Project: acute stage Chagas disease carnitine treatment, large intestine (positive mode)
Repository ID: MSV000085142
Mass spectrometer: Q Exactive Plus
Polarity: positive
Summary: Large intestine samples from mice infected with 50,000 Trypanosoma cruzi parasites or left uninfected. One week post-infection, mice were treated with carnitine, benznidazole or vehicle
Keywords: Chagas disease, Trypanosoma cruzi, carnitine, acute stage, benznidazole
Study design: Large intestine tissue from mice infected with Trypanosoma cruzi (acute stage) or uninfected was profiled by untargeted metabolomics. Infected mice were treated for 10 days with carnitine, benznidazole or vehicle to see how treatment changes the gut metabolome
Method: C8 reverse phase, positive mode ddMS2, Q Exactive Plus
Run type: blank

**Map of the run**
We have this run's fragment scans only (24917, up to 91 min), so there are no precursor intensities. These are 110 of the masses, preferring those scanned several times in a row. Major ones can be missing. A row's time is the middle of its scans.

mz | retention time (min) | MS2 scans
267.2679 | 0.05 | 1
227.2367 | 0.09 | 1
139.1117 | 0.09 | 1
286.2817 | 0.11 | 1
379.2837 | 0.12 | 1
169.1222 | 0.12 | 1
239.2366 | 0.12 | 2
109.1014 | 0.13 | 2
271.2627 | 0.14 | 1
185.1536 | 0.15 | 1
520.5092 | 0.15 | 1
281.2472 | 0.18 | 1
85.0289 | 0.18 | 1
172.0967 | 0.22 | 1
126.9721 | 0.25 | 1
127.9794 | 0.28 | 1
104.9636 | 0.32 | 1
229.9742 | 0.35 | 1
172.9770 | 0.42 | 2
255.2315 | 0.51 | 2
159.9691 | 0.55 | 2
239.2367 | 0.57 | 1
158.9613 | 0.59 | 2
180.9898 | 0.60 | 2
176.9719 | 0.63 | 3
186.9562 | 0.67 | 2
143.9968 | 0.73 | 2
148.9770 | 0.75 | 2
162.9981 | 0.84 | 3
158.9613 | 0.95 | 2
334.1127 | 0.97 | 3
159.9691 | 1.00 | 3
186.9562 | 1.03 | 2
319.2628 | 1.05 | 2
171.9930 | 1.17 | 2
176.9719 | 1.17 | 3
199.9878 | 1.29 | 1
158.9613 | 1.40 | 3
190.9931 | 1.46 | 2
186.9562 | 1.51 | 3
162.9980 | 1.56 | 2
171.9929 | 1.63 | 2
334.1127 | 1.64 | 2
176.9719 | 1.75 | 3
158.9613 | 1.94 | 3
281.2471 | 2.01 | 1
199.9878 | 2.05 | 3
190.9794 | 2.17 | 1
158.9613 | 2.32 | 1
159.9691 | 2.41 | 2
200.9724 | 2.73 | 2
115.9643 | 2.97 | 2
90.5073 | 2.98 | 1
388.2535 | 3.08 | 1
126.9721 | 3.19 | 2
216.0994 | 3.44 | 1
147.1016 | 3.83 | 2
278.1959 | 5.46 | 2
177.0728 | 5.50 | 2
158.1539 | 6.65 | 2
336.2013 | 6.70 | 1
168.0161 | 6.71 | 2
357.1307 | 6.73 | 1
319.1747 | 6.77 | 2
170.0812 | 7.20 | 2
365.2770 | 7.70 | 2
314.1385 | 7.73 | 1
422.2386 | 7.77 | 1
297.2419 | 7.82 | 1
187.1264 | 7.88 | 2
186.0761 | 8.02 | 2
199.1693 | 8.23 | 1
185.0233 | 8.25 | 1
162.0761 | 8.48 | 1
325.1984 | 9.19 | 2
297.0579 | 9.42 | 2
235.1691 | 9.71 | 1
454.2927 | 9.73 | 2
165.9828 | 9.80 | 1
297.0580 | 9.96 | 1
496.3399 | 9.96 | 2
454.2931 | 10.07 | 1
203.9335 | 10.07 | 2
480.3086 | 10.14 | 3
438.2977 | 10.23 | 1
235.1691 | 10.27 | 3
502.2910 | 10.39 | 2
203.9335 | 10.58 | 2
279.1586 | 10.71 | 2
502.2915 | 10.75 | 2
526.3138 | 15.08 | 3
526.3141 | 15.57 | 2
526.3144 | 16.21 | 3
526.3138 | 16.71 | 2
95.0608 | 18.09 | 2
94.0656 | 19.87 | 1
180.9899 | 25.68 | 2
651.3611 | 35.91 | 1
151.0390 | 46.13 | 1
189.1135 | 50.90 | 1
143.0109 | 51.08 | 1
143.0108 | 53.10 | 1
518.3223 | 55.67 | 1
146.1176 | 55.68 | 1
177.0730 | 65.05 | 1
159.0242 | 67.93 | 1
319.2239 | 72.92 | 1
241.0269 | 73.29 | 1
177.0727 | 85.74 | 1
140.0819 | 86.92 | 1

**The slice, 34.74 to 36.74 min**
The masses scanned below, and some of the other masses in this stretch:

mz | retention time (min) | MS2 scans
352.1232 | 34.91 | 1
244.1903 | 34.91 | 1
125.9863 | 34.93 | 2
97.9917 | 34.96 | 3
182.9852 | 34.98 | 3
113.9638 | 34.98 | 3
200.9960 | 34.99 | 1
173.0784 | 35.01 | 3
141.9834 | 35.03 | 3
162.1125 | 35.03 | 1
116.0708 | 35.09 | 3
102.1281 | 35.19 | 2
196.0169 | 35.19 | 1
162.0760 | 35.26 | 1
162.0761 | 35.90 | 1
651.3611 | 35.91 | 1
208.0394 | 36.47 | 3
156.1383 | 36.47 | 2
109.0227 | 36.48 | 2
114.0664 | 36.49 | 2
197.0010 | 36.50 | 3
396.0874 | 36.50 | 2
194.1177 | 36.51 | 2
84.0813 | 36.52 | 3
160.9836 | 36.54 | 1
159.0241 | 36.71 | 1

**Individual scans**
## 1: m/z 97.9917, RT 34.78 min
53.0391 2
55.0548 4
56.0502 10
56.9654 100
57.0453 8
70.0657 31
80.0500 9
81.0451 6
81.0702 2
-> No confident match or formula.

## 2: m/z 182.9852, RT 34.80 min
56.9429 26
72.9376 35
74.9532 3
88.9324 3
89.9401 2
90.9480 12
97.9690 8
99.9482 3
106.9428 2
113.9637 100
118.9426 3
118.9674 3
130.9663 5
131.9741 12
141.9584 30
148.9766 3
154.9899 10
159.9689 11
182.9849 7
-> Reads as inorganic or metal-containing ion.

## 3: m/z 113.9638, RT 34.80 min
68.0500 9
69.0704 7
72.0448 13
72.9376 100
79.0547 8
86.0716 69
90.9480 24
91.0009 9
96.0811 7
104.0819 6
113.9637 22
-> Probably not a sample metabolite as such: iron adduct ion, FeC2H4NO+.

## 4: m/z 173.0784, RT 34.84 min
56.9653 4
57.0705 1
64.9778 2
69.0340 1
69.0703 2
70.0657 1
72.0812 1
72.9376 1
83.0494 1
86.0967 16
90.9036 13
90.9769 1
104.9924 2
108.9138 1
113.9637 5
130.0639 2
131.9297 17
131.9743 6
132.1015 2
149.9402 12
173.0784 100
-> Unassigned.

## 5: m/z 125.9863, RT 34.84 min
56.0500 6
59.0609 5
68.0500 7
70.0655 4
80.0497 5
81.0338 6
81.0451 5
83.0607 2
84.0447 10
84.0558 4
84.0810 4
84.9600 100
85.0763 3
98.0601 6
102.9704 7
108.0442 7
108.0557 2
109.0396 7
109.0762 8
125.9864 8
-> Probably not a sample metabolite as such: calcium adduct ion, CaC3H4NO2+.

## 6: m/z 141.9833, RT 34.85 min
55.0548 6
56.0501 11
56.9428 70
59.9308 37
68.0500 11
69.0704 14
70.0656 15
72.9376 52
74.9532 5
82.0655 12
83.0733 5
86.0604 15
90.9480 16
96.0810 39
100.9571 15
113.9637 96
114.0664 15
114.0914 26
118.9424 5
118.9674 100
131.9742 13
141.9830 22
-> No annotation.

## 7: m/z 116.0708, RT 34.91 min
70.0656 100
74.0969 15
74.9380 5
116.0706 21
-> [M+H]+ of C5H9NO2; probably Proline, O=C(O)C1CCCN1 or a near isomer.
Peaks:
- 116.0706: C5H10NO2+ (precursor)
- 70.0656: C4H8N+
Chance of each structure for C5H9NO2 [M+H]+:
- Proline, O=C(O)C1CCCN1 0.40
- 2-(prop-1-enylamino)acetic acid, CC=CNCC(=O)O 0.03
- other 0.57

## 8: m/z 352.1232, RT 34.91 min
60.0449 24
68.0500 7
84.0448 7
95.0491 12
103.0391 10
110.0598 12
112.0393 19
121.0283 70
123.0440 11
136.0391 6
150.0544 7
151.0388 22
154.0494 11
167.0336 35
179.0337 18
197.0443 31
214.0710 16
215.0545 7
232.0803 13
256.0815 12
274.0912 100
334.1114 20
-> Likely formula C13H21NO10 ([M+H]+, ion C13H22NO10+).
Peaks:
- 256.0815: C11H14NO6+
- 215.0545: C9H11O6+
- 214.0710: C9H12NO5+
- 179.0337: C9H7O4+
- 167.0336: C8H7O4+
- 154.0494: C7H8NO3+
- 151.0388: C8H7O3+
- 150.0544: C8H8NO2+
- 136.0391: C7H6NO2+
- 123.0440: C7H7O2+
- 121.0283: C7H5O2+
- 112.0393: C5H6NO2+
- 110.0598: C6H8NO+
- 103.0391: C4H7O3+
- 95.0491: C6H7O+
- 84.0448: C4H6NO+
- 68.0500: C4H6N+
- 60.0449: C2H6NO+
Chance of each structure for C13H21NO10 [M+H]+:
- N-Acetyl-9-O-acetylneuraminic acid, CC(=O)NC1C(O)CC(O)(C(=O)O)OC1C(O)C(O)COC(C)=O 0.28
- CC(=O)NC1C(OC(C)=O)CC(O)(C(=O)O)OC1C(O)C(O)CO 0.12
- 7-O-Acetyl-N-acetylneuraminic acid, CC(=O)NC1C(O)CC(O)(C(=O)O)OC1C(OC(C)=O)C(O)CO 0.07
- CC(=O)NC1C(O)CC(OC(C)=O)(C(=O)O)OC1C(O)C(O)CO 0.04
- CC(=O)N(C(C)=O)C1C(O)CC(O)(C(=O)O)OC1C(O)C(O)CO 0.03
- other 0.46

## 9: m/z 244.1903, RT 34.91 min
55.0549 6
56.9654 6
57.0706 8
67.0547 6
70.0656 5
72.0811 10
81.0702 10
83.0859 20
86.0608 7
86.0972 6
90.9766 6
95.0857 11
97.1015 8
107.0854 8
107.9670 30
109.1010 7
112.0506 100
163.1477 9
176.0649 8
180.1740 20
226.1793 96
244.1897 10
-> Composition C13H26NO3+; not identified further.
Peaks:
- 244.1897: C13H26NO3+ (precursor)
- 226.1793: C13H24NO2+
- 180.1740: C12H22N+
- 163.1477: C12H19+
- 109.1010: C8H13+
- 107.0854: C8H11+
- 97.1015: C7H13+
- 95.0857: C7H11+
- 86.0972: C5H12N+
- 86.0608: C4H8NO+
- 83.0859: C6H11+
- 81.0702: C6H9+
- 72.0811: C4H10N+
- 70.0656: C4H8N+
- 67.0547: C5H7+
- 57.0706: C4H9+
- 55.0549: C4H7+

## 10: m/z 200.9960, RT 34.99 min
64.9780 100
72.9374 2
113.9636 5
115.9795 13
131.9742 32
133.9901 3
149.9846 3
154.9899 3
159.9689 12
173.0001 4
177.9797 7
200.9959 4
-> Reads as inorganic or metal-containing ion.

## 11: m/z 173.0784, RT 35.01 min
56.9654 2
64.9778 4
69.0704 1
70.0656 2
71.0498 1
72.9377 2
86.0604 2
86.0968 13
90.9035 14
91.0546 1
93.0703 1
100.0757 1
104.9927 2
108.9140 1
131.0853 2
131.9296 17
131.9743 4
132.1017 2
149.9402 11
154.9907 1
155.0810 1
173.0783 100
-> Fragments with one fitting formula: 100.0757 C5H10NO+, 70.0656 C4H8N+.

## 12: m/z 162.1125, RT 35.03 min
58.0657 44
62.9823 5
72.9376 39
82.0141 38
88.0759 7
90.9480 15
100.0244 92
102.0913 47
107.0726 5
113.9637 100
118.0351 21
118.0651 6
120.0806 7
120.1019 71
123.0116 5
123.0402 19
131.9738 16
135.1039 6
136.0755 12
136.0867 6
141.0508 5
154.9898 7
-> Composition C7H16NO3+; not identified further. Much of the strong signal is not assigned to this ion.

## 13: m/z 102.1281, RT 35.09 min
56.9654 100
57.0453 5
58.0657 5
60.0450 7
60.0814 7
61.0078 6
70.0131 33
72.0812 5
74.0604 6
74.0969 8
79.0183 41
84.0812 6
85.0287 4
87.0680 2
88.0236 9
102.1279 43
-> Fragments with one fitting formula: 74.0969 C4H12N+.

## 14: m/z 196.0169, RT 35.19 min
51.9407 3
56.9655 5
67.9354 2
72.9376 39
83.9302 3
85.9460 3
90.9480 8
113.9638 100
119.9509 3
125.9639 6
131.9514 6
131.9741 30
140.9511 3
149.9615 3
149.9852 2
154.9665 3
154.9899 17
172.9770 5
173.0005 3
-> Reads as inorganic or metal-containing ion.

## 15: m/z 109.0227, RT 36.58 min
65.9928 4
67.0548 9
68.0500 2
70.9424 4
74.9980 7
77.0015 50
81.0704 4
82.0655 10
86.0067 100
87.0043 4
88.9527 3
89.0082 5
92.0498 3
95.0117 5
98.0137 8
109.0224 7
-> No annotation.

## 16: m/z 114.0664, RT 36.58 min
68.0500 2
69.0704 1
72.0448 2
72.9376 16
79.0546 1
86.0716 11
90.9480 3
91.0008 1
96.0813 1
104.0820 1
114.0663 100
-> Ion formula probably C4H8N3O+.

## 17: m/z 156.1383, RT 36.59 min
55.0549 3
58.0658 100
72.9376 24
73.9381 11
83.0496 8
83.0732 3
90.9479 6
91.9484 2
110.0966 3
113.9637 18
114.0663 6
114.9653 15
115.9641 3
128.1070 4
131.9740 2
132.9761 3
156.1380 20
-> Likely Triacetonamine, CC1(C)CC(=O)CC(C)(C)N1 (C9H17NO, [M+H]+).
Peaks:
- 156.1380: C9H18NO+ (precursor)
- 83.0496: C5H7O+
- 58.0658: C3H8N+
Chance of each structure for C9H17NO [M+H]+:
- Triacetonamine, CC1(C)CC(=O)CC(C)(C)N1 0.88
- other 0.12

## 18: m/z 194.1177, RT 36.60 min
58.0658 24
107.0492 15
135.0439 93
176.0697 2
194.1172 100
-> [M]+ of C11H16NO2; best candidate, uncertain: (4-carboxyphenyl)methyl-trimethylazanium, C[N+](C)(C)Cc1ccc(C(=O)O)cc1.
Peaks:
- 194.1172: C11H16NO2+ (precursor)
- 135.0439: C8H7O2+
- 107.0492: C7H7O+
- 58.0658: C3H8N+
Chance of each structure for C11H16NO2 [M]+:
- (4-carboxyphenyl)methyl-trimethylazanium, C[N+](C)(C)Cc1ccc(C(=O)O)cc1 0.58
- (3-carboxyphenyl)methyl-trimethylazanium, C[N+](C)(C)Cc1cccc(C(=O)O)c1 0.06
- other 0.36

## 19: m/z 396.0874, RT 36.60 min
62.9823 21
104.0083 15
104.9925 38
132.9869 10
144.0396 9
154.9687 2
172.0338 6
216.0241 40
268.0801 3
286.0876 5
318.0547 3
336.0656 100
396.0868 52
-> Precursor loses C2H4O2 to 336.0656, C6H12O6 to 216.0241.

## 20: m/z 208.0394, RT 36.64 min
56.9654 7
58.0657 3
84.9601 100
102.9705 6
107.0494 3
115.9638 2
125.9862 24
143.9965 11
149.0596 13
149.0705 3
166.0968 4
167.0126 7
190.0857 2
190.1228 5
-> Reads as inorganic or metal-containing ion.

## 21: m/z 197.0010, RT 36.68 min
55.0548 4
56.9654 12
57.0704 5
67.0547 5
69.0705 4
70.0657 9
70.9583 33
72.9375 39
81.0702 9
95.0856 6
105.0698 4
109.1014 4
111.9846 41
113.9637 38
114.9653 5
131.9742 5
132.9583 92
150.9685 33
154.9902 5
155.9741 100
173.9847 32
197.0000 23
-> Reads as inorganic or metal-containing ion.

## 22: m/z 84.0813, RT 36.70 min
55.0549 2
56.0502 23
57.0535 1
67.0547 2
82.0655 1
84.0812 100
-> Precursor loses C2H4 to 56.0502. Fragments with one fitting formula: 67.0547 C5H7+.

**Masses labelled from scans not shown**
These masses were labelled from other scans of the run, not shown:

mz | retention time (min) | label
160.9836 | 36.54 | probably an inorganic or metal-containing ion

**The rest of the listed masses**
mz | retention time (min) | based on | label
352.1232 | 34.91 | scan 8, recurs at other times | probably C13H21NO10 [M+H]+ (perhaps background, or a peak's tail)
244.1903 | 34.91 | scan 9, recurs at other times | C13H26NO3+ (perhaps background, or a peak's tail)
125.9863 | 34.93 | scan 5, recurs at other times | probably a calcium adduct ion (perhaps background, or a peak's tail)
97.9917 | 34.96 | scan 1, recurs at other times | not assigned (perhaps background, or a peak's tail)
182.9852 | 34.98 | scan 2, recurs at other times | probably an inorganic or metal-containing ion (perhaps background, or a peak's tail)
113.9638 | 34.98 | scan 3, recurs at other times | probably an iron adduct ion (perhaps background, or a peak's tail)
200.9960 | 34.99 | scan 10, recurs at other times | probably an inorganic or metal-containing ion (perhaps background, or a peak's tail)
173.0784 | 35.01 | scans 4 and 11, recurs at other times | not assigned (perhaps background, or a peak's tail)
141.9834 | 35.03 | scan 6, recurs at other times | not assigned (perhaps background, or a peak's tail)
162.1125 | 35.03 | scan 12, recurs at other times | probably C7H16NO3+ (the spectrum may be mixed) (perhaps background, or a peak's tail)
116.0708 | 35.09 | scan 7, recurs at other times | likely Proline or an isomer, C5H9NO2 [M+H]+ (perhaps background, or a peak's tail)
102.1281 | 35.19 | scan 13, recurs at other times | not assigned (perhaps background, or a peak's tail)
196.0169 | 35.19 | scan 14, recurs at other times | probably an inorganic or metal-containing ion (perhaps background, or a peak's tail)
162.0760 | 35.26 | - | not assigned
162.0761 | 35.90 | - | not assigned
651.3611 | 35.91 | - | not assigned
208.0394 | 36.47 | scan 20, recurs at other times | probably an inorganic or metal-containing ion (perhaps background, or a peak's tail)
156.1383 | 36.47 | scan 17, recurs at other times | likely Triacetonamine, C9H17NO [M+H]+, usually a lab contaminant (perhaps background, or a peak's tail)
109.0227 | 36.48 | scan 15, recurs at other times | not assigned (perhaps background, or a peak's tail)
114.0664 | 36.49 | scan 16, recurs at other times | tentatively C4H8N3O+ (perhaps background, or a peak's tail)
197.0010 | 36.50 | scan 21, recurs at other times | probably an inorganic or metal-containing ion (perhaps background, or a peak's tail)
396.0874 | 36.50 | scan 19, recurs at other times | not assigned (perhaps background, or a peak's tail)
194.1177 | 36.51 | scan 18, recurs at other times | tentatively (4-carboxyphenyl)methyl-trimethylazanium, C11H16NO2 [M]+, usually a lab contaminant (perhaps background, or a peak's tail)
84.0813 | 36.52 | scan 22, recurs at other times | not assigned (perhaps background, or a peak's tail)
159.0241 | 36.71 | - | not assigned